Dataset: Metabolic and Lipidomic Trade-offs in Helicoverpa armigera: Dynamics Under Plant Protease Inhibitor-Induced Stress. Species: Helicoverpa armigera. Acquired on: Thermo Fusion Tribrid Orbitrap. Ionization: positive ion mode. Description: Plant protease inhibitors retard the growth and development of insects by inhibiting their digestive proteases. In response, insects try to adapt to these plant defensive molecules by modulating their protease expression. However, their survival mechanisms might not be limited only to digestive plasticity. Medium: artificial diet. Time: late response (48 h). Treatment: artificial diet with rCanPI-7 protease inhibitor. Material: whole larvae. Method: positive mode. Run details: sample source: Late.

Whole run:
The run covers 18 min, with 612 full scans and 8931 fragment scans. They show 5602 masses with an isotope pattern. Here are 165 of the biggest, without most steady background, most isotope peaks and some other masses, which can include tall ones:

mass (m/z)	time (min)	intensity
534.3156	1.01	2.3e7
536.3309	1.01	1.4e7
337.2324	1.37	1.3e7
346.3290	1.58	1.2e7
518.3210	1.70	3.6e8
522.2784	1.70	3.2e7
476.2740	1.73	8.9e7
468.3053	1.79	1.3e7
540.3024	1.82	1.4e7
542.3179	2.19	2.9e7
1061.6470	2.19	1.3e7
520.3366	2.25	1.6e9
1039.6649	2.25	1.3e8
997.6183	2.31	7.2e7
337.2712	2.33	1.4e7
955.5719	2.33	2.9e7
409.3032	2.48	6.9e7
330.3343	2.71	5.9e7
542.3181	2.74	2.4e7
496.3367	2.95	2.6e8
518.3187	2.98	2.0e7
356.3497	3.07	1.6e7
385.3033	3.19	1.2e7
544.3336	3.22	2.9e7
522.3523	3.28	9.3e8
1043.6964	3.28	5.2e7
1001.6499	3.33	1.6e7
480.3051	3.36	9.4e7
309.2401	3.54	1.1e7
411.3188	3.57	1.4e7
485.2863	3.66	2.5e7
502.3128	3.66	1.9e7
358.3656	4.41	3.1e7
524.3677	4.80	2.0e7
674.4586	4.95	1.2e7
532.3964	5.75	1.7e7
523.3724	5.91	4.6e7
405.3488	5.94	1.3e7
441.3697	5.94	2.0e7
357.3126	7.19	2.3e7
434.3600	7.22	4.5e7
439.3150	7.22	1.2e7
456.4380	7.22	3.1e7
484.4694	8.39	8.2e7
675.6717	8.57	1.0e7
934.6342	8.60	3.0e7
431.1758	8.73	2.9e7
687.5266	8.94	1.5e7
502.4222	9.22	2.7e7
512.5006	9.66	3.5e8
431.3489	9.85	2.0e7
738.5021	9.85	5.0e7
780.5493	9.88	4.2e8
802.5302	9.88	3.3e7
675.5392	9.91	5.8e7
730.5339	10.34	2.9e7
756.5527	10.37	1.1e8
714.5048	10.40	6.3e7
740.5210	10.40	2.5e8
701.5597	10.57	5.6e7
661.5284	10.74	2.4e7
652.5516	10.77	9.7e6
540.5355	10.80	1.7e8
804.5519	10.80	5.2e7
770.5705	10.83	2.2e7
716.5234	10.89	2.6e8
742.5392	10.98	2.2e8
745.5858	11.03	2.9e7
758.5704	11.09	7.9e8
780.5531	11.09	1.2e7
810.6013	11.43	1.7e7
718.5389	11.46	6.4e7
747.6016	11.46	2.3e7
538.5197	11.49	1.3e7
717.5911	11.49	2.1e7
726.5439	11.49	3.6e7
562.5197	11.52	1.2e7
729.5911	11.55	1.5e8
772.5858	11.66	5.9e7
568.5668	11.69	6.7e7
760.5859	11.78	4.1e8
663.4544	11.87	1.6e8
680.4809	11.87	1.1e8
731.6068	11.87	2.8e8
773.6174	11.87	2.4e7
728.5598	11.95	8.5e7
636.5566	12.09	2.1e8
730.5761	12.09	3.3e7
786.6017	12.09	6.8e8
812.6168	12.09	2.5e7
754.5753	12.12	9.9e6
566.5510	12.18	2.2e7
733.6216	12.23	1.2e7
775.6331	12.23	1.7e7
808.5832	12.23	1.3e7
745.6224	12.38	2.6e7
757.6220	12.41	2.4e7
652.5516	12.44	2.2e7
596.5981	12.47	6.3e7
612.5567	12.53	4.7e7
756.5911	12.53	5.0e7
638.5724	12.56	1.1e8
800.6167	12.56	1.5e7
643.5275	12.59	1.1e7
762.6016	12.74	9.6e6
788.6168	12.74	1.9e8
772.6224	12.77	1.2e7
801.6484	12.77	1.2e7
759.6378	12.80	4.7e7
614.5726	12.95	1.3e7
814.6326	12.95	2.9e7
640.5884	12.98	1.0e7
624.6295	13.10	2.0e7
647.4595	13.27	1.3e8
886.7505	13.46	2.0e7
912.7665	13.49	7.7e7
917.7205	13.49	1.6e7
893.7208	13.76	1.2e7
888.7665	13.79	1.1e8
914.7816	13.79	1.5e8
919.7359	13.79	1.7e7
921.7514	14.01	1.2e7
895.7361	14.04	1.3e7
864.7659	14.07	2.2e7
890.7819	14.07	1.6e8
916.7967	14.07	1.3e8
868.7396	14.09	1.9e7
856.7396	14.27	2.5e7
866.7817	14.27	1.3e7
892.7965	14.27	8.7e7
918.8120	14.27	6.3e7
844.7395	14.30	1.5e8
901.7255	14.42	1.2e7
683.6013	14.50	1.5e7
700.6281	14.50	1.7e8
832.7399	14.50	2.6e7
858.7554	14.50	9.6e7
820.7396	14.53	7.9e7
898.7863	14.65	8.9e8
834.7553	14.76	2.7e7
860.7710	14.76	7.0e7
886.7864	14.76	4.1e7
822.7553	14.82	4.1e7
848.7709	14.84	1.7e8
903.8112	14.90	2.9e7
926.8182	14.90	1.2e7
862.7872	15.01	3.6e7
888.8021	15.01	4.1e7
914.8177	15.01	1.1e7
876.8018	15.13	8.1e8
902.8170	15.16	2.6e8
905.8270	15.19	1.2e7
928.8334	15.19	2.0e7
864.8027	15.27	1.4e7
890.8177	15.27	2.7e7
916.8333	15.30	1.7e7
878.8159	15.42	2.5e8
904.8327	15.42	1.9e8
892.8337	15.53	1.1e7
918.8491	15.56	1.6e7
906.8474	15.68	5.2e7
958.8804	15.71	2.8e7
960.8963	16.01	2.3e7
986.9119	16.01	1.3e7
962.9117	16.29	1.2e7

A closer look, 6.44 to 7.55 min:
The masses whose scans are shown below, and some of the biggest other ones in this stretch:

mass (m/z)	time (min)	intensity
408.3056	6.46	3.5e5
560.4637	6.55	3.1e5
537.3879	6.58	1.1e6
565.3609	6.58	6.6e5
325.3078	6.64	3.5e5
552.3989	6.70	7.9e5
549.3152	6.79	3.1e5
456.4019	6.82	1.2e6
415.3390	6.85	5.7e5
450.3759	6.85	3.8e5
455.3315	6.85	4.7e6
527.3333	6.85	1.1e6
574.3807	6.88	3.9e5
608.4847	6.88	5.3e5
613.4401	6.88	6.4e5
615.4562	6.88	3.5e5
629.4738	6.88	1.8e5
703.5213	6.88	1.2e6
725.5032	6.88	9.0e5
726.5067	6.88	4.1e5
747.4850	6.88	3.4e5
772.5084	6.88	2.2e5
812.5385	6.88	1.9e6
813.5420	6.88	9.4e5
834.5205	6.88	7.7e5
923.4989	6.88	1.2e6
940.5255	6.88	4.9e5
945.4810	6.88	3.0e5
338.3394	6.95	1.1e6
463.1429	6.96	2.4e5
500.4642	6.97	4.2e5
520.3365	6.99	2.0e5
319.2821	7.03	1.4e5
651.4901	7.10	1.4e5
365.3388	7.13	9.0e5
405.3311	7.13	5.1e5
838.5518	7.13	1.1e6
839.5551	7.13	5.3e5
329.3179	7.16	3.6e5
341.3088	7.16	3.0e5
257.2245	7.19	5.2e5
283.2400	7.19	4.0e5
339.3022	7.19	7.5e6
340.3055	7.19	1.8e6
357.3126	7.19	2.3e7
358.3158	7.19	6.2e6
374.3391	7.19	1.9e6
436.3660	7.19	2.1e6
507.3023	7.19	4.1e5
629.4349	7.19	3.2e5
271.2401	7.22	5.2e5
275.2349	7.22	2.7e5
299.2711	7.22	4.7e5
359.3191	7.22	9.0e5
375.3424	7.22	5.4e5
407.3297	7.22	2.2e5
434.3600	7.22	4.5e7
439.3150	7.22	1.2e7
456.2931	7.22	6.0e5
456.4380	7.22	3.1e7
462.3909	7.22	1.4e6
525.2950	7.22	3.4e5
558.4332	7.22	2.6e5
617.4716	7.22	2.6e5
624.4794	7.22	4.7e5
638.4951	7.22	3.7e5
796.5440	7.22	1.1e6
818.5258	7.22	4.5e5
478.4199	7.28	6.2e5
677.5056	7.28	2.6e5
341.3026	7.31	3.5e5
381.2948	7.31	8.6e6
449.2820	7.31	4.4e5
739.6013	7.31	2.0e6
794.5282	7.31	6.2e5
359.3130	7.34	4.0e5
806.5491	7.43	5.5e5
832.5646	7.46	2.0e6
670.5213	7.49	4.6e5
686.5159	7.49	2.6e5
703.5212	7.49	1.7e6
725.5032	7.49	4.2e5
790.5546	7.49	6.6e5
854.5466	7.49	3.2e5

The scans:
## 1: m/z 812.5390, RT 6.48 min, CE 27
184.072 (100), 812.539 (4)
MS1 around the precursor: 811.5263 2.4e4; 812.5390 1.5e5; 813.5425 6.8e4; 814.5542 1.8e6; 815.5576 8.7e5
Ion formula C44H79NO10P+; adduct and structure open.
Peak assignments:
184.072 C5H15NO4P+
812.539 precursor

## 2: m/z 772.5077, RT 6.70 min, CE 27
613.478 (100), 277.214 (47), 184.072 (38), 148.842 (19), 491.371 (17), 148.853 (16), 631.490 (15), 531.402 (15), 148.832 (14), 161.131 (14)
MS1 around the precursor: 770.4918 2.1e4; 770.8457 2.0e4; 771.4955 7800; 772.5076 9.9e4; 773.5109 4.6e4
Tentative composition C41H75NO10P+. A better scan would help confirm this.
Peak assignments:
161.131 C12H17+
184.072 C5H15NO4P+
277.214 C18H29O2+
491.371 C30H51O5+
531.402 C33H55O5+
631.490 C39H67O6+

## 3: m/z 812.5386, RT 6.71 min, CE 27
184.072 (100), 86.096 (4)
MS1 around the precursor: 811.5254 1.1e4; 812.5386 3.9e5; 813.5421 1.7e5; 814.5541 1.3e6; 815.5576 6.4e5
Probably PC 36:5;O2, C44H78NO10P, as [M+H]+.
Peak assignments:
86.096 C5H12N+
184.072 C5H15NO4P+

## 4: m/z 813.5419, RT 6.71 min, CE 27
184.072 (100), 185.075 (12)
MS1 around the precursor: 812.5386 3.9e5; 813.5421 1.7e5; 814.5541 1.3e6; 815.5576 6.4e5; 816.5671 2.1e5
Tentative composition C44H79NO10P+. What was isolated is the M+1 isotope of that ion.

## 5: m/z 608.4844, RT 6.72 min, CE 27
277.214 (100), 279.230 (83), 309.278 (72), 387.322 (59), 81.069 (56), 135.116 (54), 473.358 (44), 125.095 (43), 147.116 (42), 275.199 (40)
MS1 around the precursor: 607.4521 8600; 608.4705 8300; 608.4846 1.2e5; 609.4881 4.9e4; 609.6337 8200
Tentative composition C36H66NO6+. This ion alone may not settle the call.
Peak assignments:
81.069 C6H9+
125.095 C8H13O+
135.116 C10H15+
147.116 C11H15+
275.199 C18H27O2+
277.214 C18H29O2+
279.230 C18H31O2+
309.278 C20H37O2+
387.322 C26H43O2+

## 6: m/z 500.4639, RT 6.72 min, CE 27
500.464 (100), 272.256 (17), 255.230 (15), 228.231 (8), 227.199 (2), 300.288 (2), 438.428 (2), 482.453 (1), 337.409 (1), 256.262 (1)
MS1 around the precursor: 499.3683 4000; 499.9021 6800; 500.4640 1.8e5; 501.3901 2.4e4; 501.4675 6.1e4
Tentative composition C30H62NO4+.
Peak assignments:
227.199 C14H27O2+
228.231 C14H30NO+
255.230 C16H31O2+
256.262 C16H34NO+
272.256 C16H34NO2+
300.288 C18H38NO2+
438.428 C28H56NO2+ (C2H6O2 lost)
482.453 C30H60NO3+ (H2O lost)
500.464 precursor

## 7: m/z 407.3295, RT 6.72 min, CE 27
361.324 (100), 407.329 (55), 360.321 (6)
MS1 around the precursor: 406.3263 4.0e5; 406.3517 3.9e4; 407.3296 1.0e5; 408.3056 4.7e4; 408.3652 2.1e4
Tentative composition C23H45NNaO3+. What was isolated is the M+1 isotope of that ion.

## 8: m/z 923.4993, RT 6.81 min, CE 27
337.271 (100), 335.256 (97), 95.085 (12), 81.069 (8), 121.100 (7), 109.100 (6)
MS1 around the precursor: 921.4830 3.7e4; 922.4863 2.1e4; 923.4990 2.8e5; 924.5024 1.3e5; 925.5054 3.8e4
Likely formula C45H80O15P2 ([M+H]+, ion C45H81O15P2+).
Peak assignments:
81.069 C6H9+
95.085 C7H11+
109.100 C8H13+
121.100 C9H13+
335.256 C21H35O3+
337.271 C21H37O3+

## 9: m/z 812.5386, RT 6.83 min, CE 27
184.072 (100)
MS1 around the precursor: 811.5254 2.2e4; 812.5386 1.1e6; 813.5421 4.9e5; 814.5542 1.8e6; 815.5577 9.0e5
Probably PC 36:5;O2, C44H78NO10P, as [M+H]+.
Peak assignments:
184.072 C5H15NO4P+

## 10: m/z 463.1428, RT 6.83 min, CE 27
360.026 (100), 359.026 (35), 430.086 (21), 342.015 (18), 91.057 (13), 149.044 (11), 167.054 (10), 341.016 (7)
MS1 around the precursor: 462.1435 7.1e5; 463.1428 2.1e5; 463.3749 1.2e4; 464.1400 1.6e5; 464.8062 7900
Reads as siloxane background ion. A better scan would help confirm this.

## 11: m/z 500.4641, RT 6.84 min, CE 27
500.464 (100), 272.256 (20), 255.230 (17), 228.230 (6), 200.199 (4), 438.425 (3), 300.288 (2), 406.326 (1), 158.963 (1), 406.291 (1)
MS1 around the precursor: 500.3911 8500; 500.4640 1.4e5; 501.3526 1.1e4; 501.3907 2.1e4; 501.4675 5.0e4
Tentative composition C30H62NO4+.
Peak assignments:
200.199 C12H26NO+
228.230 C14H30NO+
255.230 C16H31O2+
272.256 C16H34NO2+
300.288 C18H38NO2+
438.425 C28H56NO2+ (C2H6O2 lost)
500.464 precursor

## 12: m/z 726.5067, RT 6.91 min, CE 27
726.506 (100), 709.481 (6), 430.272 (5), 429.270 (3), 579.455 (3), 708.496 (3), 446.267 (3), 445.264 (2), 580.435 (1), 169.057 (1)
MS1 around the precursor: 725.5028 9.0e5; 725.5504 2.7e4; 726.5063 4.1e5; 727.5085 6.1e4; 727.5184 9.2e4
Likely formula C41H70N2O7 ([M+Na]+, ion C41H70N2NaO7+). What was isolated is the M+1 isotope of that ion.

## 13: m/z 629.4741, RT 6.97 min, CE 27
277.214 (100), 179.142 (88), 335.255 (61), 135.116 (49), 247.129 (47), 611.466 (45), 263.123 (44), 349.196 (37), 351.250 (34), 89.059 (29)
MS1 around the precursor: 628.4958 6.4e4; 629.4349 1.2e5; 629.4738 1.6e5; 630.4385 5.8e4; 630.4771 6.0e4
Tentative composition C39H65O6+. The spectrum may be mixed.
Peak assignments:
135.116 C10H15+
179.142 C12H19O+
277.214 C18H29O2+
335.255 C21H35O3+
349.196 C20H29O5+
351.250 C21H35O4+
611.466 C39H63O5+ (H2O lost)

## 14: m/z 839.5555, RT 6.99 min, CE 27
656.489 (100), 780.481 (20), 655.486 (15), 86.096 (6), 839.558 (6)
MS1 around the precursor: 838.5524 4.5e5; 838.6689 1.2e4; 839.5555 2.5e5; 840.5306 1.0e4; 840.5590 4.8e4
Mass differences fit C3H9N to 780.481. By mass alone: 86.096 C5H12N+. No confident formula. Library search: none.

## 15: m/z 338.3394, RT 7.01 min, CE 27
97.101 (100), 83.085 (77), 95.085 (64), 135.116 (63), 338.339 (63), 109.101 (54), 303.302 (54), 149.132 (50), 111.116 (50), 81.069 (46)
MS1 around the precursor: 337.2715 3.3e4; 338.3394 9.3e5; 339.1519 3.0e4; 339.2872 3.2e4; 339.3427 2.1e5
Ion formula C22H44NO+; adduct and structure open. Possibly formed in the source.
Peak assignments:
81.069 C6H9+
83.085 C6H11+
95.085 C7H11+
97.101 C7H13+
109.101 C8H13+
111.116 C8H15+
135.116 C10H15+
149.132 C11H17+
303.302 C22H39+ (H2O + NH3 lost)
338.339 precursor

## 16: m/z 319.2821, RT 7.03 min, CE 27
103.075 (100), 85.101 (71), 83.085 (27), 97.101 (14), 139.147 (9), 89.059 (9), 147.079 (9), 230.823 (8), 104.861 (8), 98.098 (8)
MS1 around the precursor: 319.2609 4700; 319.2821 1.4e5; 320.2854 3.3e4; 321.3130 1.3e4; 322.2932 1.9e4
Likely formula C18H38O4 ([M+H]+, ion C18H39O4+). Likely class: Organooxygen compounds.
Ranked candidates for C18H38O4 [M+H]+:
11% 1-[2-[2-(2-methoxyethoxy)ethoxy]ethoxy]undecane, CCCCCCCCCCCOCCOCCOCCOC
89% none of these
Peak assignments:
83.085 C6H11+
85.101 C6H13+
97.101 C7H13+
103.075 C5H11O2+
139.147 C10H19+

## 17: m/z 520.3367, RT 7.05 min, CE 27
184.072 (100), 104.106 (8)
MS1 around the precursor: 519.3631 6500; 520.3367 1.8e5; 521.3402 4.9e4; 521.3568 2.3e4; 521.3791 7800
[M+H]+ of LPC 18:2, C26H50NO7P (rule-based lipid annotation).
Peak assignments:
104.106 C5H14NO+
184.072 C5H15NO4P+

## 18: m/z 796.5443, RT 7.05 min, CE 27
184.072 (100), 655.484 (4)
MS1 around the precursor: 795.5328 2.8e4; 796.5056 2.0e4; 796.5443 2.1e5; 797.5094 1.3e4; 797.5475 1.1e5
Likely formula C44H78NO9P ([M+H]+, ion C44H79NO9P+). Likely class: Glycerophospholipids.
Peak assignments:
184.072 C5H15NO4P+

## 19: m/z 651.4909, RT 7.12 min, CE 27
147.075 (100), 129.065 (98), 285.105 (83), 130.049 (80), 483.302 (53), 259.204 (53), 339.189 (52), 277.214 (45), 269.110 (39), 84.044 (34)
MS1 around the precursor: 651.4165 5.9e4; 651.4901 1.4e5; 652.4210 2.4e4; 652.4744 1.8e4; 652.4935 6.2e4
No confident formula. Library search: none.

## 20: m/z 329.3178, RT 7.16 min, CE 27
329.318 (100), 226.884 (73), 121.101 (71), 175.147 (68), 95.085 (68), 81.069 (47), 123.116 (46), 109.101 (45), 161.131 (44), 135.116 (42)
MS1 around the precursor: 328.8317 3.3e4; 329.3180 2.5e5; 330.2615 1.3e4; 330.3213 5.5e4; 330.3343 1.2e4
Ion formula C24H41+; adduct and structure open.
Peak assignments:
81.069 C6H9+
95.085 C7H11+
109.101 C8H13+
121.101 C9H13+
123.116 C9H15+
135.116 C10H15+
161.131 C12H17+
175.147 C13H19+
329.318 precursor

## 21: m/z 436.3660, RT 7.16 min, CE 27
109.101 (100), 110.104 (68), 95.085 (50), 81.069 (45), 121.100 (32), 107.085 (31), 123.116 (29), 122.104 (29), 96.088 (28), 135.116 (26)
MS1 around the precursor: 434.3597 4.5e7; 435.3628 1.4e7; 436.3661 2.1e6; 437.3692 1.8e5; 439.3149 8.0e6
By mass alone: 95.085 C7H11+, 81.069 C6H9+. No confident formula. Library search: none.

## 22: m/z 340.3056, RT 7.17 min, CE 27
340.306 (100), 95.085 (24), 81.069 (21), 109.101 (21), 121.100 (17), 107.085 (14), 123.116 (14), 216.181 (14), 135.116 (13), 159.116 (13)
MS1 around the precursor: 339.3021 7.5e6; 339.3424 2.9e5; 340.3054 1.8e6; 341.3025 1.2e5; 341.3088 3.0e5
Tentative composition C25H39+. What was isolated is the M+1 isotope of that ion.

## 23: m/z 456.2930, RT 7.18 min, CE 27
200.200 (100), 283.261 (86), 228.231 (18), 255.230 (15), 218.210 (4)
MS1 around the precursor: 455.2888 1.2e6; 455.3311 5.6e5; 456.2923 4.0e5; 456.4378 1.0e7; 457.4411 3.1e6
Tentative formulas, best first: C24H42NO7+, score 0.35. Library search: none. The spectrum may be mixed.

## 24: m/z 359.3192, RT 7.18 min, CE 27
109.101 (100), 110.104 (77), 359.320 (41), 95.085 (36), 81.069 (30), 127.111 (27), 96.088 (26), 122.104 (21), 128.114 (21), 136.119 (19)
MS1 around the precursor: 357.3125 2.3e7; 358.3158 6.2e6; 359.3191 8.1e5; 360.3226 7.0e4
By mass alone: 109.101 C8H13+, 95.085 C7H11+, 81.069 C6H9+. No confident formula. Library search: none.

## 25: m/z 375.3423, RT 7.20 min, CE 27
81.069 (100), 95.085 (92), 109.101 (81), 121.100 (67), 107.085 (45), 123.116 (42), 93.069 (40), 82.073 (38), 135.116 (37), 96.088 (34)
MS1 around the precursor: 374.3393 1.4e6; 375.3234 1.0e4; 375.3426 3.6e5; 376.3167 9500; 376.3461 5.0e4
Ion formula C25H44NO+; adduct and structure open. What was isolated is the M+1 isotope of that ion.

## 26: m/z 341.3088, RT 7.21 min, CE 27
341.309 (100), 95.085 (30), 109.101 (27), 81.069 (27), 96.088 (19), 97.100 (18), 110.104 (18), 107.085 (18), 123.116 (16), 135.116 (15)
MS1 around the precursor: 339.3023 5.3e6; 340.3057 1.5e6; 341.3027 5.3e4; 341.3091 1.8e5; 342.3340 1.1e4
By mass alone: 97.100 C7H13+. No confident formula. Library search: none.

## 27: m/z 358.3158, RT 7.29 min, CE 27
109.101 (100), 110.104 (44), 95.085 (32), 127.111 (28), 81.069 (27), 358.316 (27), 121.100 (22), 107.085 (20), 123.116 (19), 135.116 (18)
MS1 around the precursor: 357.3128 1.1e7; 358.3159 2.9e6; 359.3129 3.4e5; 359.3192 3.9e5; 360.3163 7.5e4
Ion formula C25H41O+; adduct and structure open. What was isolated is the M+1 isotope of that ion.

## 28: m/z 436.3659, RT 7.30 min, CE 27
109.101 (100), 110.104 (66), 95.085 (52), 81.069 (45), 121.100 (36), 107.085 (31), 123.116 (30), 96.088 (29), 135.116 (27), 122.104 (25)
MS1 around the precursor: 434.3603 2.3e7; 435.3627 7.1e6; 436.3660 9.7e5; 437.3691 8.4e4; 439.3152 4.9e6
By mass alone: 109.101 C8H13+, 95.085 C7H11+, 81.069 C6H9+. No confident formula. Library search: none.

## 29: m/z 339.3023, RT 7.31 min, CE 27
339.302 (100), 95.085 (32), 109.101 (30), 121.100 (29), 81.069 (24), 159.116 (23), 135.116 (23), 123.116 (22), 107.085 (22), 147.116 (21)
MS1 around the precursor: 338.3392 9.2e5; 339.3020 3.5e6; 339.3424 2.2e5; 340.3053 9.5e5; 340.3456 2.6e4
Tentative composition C25H39+.
Ranked candidates for C25H42O2 [M+H-2H2O]+:
11% CC(=CCCC(C)C1CCC2(C)CC3(O)C(C)CCC3C(C)=CCC12)CO
4% CC(=CCCC(C)C1(O)CCC(C)=CCC=C(C)CCC=C(C)CC1)CO
85% none of these
Peak assignments:
81.069 C6H9+
95.085 C7H11+
107.085 C8H11+
109.101 C8H13+
121.100 C9H13+
123.116 C9H15+
135.116 C10H15+
147.116 C11H15+
159.116 C12H15+
339.302 precursor

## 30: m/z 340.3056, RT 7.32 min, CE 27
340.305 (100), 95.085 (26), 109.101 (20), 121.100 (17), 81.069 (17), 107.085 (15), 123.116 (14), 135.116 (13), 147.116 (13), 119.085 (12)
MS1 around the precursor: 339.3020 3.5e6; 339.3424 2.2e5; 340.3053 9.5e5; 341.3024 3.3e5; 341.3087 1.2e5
By mass alone: 109.101 C8H13+, 95.085 C7H11+, 81.069 C6H9+. No confident formula. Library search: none.

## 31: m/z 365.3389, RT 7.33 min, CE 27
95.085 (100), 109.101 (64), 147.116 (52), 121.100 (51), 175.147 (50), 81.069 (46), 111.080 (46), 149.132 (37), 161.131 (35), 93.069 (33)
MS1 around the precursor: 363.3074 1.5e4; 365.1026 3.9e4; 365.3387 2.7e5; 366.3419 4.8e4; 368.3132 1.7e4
Ion formula C24H45O2+; adduct and structure open.
Peak assignments:
81.069 C6H9+
93.069 C7H9+
95.085 C7H11+
109.101 C8H13+
111.080 C7H11O+
121.100 C9H13+
147.116 C11H15+
149.132 C11H17+
161.131 C12H17+
175.147 C13H19+

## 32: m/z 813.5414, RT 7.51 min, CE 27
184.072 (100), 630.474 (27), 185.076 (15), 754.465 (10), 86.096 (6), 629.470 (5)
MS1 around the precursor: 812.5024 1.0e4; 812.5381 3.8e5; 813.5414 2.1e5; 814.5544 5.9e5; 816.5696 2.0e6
Tentative composition C44H79NO10P+. Likely class: Glycerophospholipids. What was isolated is the M+1 isotope of that ion.

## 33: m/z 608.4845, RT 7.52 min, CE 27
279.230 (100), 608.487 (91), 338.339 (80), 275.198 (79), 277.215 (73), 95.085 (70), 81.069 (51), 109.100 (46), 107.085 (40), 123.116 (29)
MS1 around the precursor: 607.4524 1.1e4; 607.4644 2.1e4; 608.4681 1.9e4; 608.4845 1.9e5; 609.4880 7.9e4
Tentative composition C36H66NO6+.
Peak assignments:
81.069 C6H9+
95.085 C7H11+
107.085 C8H11+
109.100 C8H13+
123.116 C9H15+
275.198 C18H27O2+
277.215 C18H29O2+
279.230 C18H31O2+
338.339 C22H44NO+
608.487 precursor

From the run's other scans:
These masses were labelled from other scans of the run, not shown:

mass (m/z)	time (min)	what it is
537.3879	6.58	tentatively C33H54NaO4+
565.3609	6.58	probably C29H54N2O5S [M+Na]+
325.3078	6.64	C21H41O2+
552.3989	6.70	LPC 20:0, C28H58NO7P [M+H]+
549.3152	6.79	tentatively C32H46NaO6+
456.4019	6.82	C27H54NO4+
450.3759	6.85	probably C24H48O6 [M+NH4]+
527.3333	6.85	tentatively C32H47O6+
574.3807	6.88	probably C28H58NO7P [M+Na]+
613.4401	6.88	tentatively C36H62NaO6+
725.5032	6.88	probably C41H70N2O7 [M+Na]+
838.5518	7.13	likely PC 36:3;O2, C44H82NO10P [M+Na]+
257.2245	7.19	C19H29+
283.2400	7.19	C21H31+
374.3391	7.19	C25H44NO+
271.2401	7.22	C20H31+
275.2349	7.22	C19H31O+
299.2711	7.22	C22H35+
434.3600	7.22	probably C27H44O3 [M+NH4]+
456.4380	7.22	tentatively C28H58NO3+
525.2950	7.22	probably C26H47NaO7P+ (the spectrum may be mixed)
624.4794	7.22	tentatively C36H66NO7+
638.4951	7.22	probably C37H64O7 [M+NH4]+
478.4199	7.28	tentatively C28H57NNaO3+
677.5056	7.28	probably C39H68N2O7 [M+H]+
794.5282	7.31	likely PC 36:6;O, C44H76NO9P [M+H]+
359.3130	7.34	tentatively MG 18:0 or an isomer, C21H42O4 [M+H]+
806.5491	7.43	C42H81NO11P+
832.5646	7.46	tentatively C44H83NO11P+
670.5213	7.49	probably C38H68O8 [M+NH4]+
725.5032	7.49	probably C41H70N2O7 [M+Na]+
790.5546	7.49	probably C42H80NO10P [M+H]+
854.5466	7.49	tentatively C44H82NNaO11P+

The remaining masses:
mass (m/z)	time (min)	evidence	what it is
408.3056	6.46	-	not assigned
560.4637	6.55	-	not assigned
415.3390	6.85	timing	probably [M+H-H2O]+ of the molecule that gives 450.3759 (C24H48O6)
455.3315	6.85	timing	probably [M+Na]+ of the molecule that gives 450.3759 (C24H48O6)
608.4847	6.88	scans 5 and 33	tentatively C36H66NO6+
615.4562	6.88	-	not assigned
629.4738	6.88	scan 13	tentatively C39H65O6+ (the spectrum may be mixed)
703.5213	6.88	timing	probably [M+H]+ of the molecule that gives 725.5032 (C41H70N2O7)
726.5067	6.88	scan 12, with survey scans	probably an isotope peak of 725.5032
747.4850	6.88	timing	probably [M+2Na-H]+ of the molecule that gives 725.5032 (C41H70N2O7)
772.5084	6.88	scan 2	tentatively C41H75NO10P+
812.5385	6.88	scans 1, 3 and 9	likely PC 36:5;O2, C44H78NO10P [M+H]+
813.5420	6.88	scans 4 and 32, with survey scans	probably an isotope peak of 812.5385
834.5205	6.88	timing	probably [M+Na]+ of the molecule that gives 812.5385 (likely PC 36:5;O2)
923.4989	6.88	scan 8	probably C45H80O15P2 [M+H]+
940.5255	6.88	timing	probably [M+NH4]+ of the molecule that gives 923.4989 (C45H80O15P2)
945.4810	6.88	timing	probably [M+Na]+ of the molecule that gives 923.4989 (C45H80O15P2)
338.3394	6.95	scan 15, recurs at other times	C22H44NO+ (perhaps background, or a peak's tail)
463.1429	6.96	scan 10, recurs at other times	probably a siloxane background ion (perhaps background, or a peak's tail)
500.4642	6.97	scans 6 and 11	tentatively C30H62NO4+
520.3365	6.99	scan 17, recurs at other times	LPC 18:2, C26H50NO7P [M+H]+ (perhaps background, or a peak's tail)
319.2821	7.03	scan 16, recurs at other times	probably C18H38O4 [M+H]+ (perhaps background, or a peak's tail)
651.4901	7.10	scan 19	not assigned
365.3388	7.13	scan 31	C24H45O2+
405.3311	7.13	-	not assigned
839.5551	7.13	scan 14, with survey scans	probably an isotope peak of 838.5518
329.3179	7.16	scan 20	C24H41+
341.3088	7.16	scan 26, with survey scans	probably an isotope peak of 339.3022
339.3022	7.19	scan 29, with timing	probably [M+H-H2O]+ of the molecule that gives 374.3391 (C25H40O)
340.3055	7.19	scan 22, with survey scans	probably an isotope peak of 339.3022
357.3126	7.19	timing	probably [M+H]+ of the molecule that gives 374.3391 (C25H40O)
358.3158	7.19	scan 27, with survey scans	probably an isotope peak of 357.3126
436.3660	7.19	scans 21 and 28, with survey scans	probably an isotope peak of 434.3600
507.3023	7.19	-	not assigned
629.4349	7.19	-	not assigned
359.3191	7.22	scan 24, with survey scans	probably an isotope peak of 357.3126
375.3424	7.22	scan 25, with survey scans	probably an isotope peak of 374.3391
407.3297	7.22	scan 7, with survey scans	probably an isotope peak of 405.3311
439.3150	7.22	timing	probably [M+Na]+ of the molecule that gives 434.3600 (C27H44O3)
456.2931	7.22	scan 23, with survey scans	probably an isotope peak of 455.2894
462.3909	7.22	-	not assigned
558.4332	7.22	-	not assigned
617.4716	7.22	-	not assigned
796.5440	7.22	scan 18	probably C44H78NO9P [M+H]+
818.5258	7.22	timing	probably [M+Na]+ of the molecule that gives 796.5440 (C44H78NO9P)
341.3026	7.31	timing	probably [M+H-H2O]+ of the molecule that gives 359.3130 (tentatively MG 18:0 or an isomer)
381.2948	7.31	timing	probably [M+Na]+ of the molecule that gives 359.3130 (tentatively MG 18:0 or an isomer)
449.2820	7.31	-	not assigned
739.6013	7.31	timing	probably [2M+Na]+ of the molecule that gives 359.3130 (tentatively MG 18:0 or an isomer)
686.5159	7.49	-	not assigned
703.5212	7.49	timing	probably [M+H]+ of the molecule that gives 725.5032 (C41H70N2O7)

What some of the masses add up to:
- At 6.85 min, 3 masses probably come from one molecule, C24H48O6: 450.3759 [M+NH4]+, 455.3315 [M+Na]+ and 415.3390 [M+H-H2O]+.
- At 6.88 min, 2 masses probably come from one molecule, likely PC 36:5;O2 (C44H78NO10P): 812.5385 [M+H]+ and 834.5205 [M+Na]+.
- At 6.88 min, 3 masses probably come from one molecule, C45H80O15P2: 923.4989 [M+H]+, 945.4810 [M+Na]+ and 940.5255 [M+NH4]+.
- At 6.88 min, 3 masses probably come from one molecule, C41H70N2O7: 725.5032 [M+Na]+, 703.5213 [M+H]+ and 747.4850 [M+2Na-H]+.
- At 7.19 min, 3 masses probably come from one molecule, C25H40O: 374.3391 [M+NH4]+, 357.3126 [M+H]+ and 339.3022 [M+H-H2O]+.
- At 7.22 min, 2 masses probably come from one molecule, C44H78NO9P: 796.5440 [M+H]+ and 818.5258 [M+Na]+.
- At 7.22 min, 2 masses probably come from one molecule, C27H44O3: 434.3600 [M+NH4]+ and 439.3150 [M+Na]+.
- At 7.34 min, 4 masses probably come from one molecule, tentatively MG 18:0 or an isomer (C21H42O4): 359.3130 [M+H]+, 381.2948 [M+Na]+, 341.3026 [M+H-H2O]+ and 739.6013 [2M+Na]+.
- At 7.49 min, 2 masses probably come from one molecule, C41H70N2O7: 725.5032 [M+Na]+ and 703.5212 [M+H]+.